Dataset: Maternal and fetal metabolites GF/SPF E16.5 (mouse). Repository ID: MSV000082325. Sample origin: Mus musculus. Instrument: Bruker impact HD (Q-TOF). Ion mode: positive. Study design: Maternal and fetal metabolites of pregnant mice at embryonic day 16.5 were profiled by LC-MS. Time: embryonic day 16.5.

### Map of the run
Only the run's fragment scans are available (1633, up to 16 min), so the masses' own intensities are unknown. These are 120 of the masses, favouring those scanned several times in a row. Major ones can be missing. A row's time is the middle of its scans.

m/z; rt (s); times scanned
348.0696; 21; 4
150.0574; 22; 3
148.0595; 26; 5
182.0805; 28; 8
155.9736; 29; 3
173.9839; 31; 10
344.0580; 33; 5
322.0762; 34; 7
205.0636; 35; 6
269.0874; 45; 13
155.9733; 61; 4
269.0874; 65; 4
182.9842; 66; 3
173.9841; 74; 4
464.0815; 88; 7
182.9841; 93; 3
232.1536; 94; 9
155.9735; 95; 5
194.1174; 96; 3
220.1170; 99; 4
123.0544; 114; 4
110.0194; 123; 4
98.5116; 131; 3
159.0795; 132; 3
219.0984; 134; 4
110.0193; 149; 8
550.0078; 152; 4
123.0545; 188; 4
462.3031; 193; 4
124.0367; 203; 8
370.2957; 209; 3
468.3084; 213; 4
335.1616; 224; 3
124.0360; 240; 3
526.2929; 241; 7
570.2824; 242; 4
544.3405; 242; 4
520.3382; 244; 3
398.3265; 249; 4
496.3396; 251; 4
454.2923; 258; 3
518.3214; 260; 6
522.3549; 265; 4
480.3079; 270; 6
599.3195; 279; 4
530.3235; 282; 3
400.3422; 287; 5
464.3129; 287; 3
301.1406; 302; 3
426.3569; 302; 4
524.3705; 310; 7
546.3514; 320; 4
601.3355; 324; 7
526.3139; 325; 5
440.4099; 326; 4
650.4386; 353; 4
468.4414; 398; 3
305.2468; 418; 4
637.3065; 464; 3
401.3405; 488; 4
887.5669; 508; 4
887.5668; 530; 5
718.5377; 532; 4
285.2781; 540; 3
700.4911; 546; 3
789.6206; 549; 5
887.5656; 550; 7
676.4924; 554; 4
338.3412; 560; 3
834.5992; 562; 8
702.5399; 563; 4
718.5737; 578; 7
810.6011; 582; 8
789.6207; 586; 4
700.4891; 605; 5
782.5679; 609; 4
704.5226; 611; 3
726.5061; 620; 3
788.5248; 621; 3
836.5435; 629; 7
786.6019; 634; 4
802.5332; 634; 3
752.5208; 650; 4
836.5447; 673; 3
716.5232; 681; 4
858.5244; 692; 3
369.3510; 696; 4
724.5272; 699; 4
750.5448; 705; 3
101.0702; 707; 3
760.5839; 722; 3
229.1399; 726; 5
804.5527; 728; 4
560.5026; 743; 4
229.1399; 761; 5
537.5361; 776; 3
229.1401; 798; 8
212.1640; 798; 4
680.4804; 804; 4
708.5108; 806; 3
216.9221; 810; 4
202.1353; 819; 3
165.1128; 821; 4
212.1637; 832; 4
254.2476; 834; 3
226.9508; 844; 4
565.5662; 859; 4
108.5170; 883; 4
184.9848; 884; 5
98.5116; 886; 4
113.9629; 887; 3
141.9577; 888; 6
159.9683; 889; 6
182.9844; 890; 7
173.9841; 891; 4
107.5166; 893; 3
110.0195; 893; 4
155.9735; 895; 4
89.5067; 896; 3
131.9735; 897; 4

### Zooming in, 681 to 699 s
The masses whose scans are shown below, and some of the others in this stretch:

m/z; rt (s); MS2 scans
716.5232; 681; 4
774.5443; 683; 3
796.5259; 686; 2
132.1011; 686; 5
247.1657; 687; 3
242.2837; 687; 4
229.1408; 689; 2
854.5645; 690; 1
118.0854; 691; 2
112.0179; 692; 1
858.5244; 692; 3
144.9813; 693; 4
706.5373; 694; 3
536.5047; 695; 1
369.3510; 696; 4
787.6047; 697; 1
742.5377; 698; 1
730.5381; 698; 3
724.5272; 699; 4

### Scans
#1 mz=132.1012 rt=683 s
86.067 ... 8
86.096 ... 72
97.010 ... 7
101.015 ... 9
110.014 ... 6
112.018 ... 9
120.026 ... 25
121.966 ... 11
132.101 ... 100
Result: Likely formula C6H13NO2 ([M+H]+, ion C6H14NO2+). Confidence 0.94.
Ranked candidates for C6H13NO2 [M+H]+: Leucine, CC(C)CC(N)C(=O)O: 0.09; Isoleucine, CCC(C)C(N)C(=O)O: 0.04; none of these: 0.87
Peaks: 86.096: C5H12N+; 132.101: C6H14NO2+ precursor

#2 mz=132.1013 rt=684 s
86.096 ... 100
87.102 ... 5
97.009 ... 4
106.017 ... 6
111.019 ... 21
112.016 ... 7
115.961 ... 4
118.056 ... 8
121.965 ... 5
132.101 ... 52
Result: Likely formula C6H13NO2 ([M+H]+, ion C6H14NO2+). Confidence 0.92. Likely class: Carboxylic acids and derivatives. A better scan would help confirm this.
Ranked candidates for C6H13NO2 [M+H]+: Leucine, CC(C)CC(N)C(=O)O: 0.16; Isoleucine, CCC(C)C(N)C(=O)O: 0.03; none of these: 0.81
Peaks: 86.096: C5H12N+; 132.101: C6H14NO2+ precursor

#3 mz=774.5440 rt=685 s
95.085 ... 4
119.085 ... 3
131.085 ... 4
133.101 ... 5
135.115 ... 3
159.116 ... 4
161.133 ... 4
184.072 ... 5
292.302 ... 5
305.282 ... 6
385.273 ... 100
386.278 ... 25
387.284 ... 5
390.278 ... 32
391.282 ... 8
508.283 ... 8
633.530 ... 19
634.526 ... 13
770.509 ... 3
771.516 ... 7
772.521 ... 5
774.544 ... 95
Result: [M+H]+ of C45H76NO7P. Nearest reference: PE O-40:8; the fit is partial.
Peaks: 95.085: C7H11+; 119.085: C9H11+; 131.085: C10H11+; 133.101: C10H13+; 159.116: C12H15+; 161.133: C12H17+; 184.072: C5H15NO4P+; 305.282: C21H37O+; 385.273: C25H37O3+; 390.278: C27H36NO+; 774.544: C45H77NO7P+ precursor

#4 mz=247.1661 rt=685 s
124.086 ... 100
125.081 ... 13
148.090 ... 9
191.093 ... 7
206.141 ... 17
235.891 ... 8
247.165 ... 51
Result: Ion formula probably C12H19N6+. Confidence 0.74.
Peaks: 124.086: C6H10N3+; 125.081: C5H9N4+; 247.165: C12H19N6+ precursor

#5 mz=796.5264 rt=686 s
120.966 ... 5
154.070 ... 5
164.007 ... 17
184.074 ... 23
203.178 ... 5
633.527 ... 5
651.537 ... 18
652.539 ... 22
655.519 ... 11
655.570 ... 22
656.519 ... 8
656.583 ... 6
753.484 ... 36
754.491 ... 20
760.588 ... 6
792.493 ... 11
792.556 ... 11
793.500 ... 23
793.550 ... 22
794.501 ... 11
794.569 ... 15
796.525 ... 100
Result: Elutes with scan 3, and the two masses fit one molecule, C45H76NO7P, as [M+H]+ there and [M+Na]+ here. The ion is then C45H76NNaO7P+.

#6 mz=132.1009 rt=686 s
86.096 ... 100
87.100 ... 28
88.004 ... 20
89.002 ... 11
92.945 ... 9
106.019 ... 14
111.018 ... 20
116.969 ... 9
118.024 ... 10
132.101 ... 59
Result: Low-mass fragments fit 86.096 C5H12N+. No formula scored well. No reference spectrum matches.

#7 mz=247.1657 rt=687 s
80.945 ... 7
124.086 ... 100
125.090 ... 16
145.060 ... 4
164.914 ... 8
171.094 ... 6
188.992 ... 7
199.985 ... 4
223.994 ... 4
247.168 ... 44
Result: Ion formula probably C12H19N6+. A better scan would help confirm this. Confidence 0.72.
Peaks: 124.086: C6H10N3+; 247.168: C12H19N6+ precursor

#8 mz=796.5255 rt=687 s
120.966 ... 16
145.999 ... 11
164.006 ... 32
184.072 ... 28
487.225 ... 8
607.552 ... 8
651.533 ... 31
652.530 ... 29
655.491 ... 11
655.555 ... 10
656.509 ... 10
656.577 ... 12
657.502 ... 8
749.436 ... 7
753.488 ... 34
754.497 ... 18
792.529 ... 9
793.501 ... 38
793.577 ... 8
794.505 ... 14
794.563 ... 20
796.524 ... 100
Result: Comes out with scan 3, and the two masses fit one molecule, C45H76NO7P, as [M+H]+ there and [M+Na]+ here. The ion is then C45H76NNaO7P+.

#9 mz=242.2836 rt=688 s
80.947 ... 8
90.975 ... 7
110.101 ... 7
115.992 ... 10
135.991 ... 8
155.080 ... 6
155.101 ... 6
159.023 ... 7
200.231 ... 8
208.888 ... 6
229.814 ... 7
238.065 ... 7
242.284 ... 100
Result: Ion formula probably C16H36N+.

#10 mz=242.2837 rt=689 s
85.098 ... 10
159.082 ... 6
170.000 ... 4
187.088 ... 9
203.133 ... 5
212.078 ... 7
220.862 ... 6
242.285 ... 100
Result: The ion is C16H36N+.

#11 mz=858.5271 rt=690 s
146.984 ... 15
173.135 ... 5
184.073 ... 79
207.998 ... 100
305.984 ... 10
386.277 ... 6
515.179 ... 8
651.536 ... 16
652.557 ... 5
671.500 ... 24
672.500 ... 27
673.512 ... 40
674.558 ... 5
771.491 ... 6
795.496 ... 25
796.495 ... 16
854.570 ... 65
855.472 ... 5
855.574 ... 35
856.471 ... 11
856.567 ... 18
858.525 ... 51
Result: Ion formula probably C46H78NNaO10P+. A better scan would help confirm this.

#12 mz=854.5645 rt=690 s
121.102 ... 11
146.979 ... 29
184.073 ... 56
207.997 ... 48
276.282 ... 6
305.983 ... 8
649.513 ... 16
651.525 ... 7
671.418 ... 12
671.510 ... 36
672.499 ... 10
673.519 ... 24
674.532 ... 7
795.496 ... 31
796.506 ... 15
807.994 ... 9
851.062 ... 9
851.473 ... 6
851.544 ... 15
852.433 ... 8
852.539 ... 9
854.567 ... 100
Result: The ion is C48H82NNaO8P+. A better scan would help confirm this. Confidence 0.95.
Peaks: 207.997: C3H8NNaO6P+; 673.519: C45H69O4+; 854.567: C48H82NNaO8P+ precursor

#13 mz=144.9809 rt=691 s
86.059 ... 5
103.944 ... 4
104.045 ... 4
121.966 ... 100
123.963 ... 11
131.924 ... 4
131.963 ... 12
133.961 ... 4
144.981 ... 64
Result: Reads as inorganic or metal-containing ion. Confidence 0.80.

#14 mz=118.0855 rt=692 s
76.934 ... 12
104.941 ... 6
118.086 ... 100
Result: Ion formula probably C5H12NO2+. A better scan would help confirm this.

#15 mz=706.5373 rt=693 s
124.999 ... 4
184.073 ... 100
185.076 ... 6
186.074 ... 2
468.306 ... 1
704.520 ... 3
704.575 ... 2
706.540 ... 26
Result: Level 3: PC 30:0 | C38H76NO8P | [M+H]+.
Peaks: 184.073: C5H15NO4P+; 706.540: C38H77NO8P+ precursor

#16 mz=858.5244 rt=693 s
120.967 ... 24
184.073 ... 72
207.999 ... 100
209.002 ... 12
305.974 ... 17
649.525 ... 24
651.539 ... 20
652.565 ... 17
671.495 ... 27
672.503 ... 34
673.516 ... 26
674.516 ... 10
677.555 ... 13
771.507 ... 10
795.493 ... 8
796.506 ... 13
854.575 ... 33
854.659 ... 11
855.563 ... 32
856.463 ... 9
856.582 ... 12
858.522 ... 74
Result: Likely the lipid PS 40:6 (C46H78NO10P, [M+Na]+). Confidence 0.75.
Peaks: 305.974: C7H8NaO10P+•; 652.565: C43H74NO3+; 795.493: C45H73NaO8P+; 858.522: C46H78NNaO10P+ precursor

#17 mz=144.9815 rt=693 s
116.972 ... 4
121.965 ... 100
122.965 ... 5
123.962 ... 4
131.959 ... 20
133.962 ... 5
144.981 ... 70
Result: Reads as inorganic or metal-containing ion. Confidence 0.80.

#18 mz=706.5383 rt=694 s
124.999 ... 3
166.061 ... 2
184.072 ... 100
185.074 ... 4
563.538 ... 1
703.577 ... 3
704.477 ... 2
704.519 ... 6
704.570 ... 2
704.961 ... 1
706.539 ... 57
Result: PC 30:0, C38H76NO8P, [M+H]+; phosphatidylcholine by its class-specific fragments.
Peaks: 184.072: C5H15NO4P+; 706.539: C38H77NO8P+ precursor

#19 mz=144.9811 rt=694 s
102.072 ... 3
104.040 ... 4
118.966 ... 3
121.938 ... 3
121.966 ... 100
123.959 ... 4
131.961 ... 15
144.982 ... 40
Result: Reads as inorganic or metal-containing ion. A better scan would help confirm this. Confidence 0.77.

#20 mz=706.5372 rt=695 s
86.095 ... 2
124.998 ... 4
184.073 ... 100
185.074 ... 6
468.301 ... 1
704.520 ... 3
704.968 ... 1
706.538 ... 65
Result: phosphatidylcholine; PC 30:0; C38H76NO8P; [M+H]+. Sum composition; the individual chains are not resolved.
Peaks: 184.073: C5H15NO4P+; 706.538: C38H77NO8P+ precursor

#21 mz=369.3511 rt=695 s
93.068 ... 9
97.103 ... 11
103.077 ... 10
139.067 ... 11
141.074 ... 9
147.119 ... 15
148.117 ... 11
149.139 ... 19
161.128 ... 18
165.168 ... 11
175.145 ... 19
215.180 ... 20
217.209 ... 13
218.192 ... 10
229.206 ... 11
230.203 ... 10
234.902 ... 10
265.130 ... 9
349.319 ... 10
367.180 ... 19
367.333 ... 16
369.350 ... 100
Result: Ion formula probably C27H45+. Much of the strong signal is not assigned to this ion.

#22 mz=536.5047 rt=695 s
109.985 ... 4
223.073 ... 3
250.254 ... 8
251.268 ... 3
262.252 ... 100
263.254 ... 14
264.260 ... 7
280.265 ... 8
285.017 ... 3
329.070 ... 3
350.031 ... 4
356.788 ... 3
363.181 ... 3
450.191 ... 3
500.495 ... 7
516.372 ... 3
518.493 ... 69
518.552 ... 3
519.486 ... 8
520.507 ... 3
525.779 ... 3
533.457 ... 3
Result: Losses from the precursor: H2O to 518.493. Tentative formulas, best first: C34H66NO3+, score 0.91. The first would be C34H65NO3 as [M+H]+. If C34H66NO3+: fragment formulas: 518.493 C34H64NO2+, 262.252 C18H32N+. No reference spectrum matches.

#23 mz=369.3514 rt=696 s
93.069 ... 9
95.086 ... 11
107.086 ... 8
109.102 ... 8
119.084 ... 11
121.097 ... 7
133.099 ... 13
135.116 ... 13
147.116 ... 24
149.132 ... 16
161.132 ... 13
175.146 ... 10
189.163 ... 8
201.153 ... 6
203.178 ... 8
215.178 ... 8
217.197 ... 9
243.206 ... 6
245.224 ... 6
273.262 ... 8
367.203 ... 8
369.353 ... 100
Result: Tentative formulas, best first: C27H45+, score 0.54. If C27H45+: peaks explained: 215.178 C16H23+, 203.178 C15H23+, 189.163 C14H21+, 161.132 C12H17+, 149.132 C11H17+, 147.116 C11H15+, 135.116 C10H15+, 107.086 C8H11+, 95.086 C7H11+, 93.069 C7H9+. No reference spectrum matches.

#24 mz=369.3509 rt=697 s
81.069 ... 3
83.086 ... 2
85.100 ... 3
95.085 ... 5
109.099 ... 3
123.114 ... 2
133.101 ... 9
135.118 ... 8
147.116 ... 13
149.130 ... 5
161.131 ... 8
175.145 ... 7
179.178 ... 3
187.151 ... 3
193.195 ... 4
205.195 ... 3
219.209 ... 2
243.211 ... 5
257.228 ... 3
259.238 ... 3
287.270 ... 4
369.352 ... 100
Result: The ion is C27H45+.

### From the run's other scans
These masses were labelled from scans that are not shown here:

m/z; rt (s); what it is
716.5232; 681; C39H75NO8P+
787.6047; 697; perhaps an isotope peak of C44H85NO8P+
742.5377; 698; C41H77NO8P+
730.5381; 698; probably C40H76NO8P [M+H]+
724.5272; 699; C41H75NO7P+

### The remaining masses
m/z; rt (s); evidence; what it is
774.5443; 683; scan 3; tentatively PE O-40:8 or an isomer, C45H76NO7P [M+H]+
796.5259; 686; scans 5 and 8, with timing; probably [M+Na]+ of the molecule that gives 774.5443 (tentatively PE O-40:8 or an isomer)
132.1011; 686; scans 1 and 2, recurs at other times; probably C6H13NO2 [M+H]+ (perhaps background, or a peak's tail)
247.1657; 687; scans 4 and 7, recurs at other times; tentatively C12H19N6+ (perhaps background, or a peak's tail)
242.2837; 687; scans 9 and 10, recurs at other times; tentatively C16H36N+ (perhaps background, or a peak's tail)
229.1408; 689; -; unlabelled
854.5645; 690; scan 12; probably C48H82NNaO8P+
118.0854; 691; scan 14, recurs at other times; tentatively C5H12NO2+ (perhaps background, or a peak's tail)
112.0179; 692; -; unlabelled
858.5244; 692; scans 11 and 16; likely PS 40:6, C46H78NO10P [M+Na]+
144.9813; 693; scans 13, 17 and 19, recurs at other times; probably an inorganic or metal-containing ion (perhaps background, or a peak's tail)
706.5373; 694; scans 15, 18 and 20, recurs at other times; PC 30:0, C38H76NO8P [M+H]+ (perhaps background, or a peak's tail)
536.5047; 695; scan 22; unlabelled
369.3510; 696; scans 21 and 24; tentatively C27H45+ (the spectrum may be mixed)

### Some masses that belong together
- At 683 s, 2 masses probably come from one molecule, tentatively PE O-40:8 or an isomer (C45H76NO7P): 774.5443 [M+H]+ and 796.5259 [M+Na]+.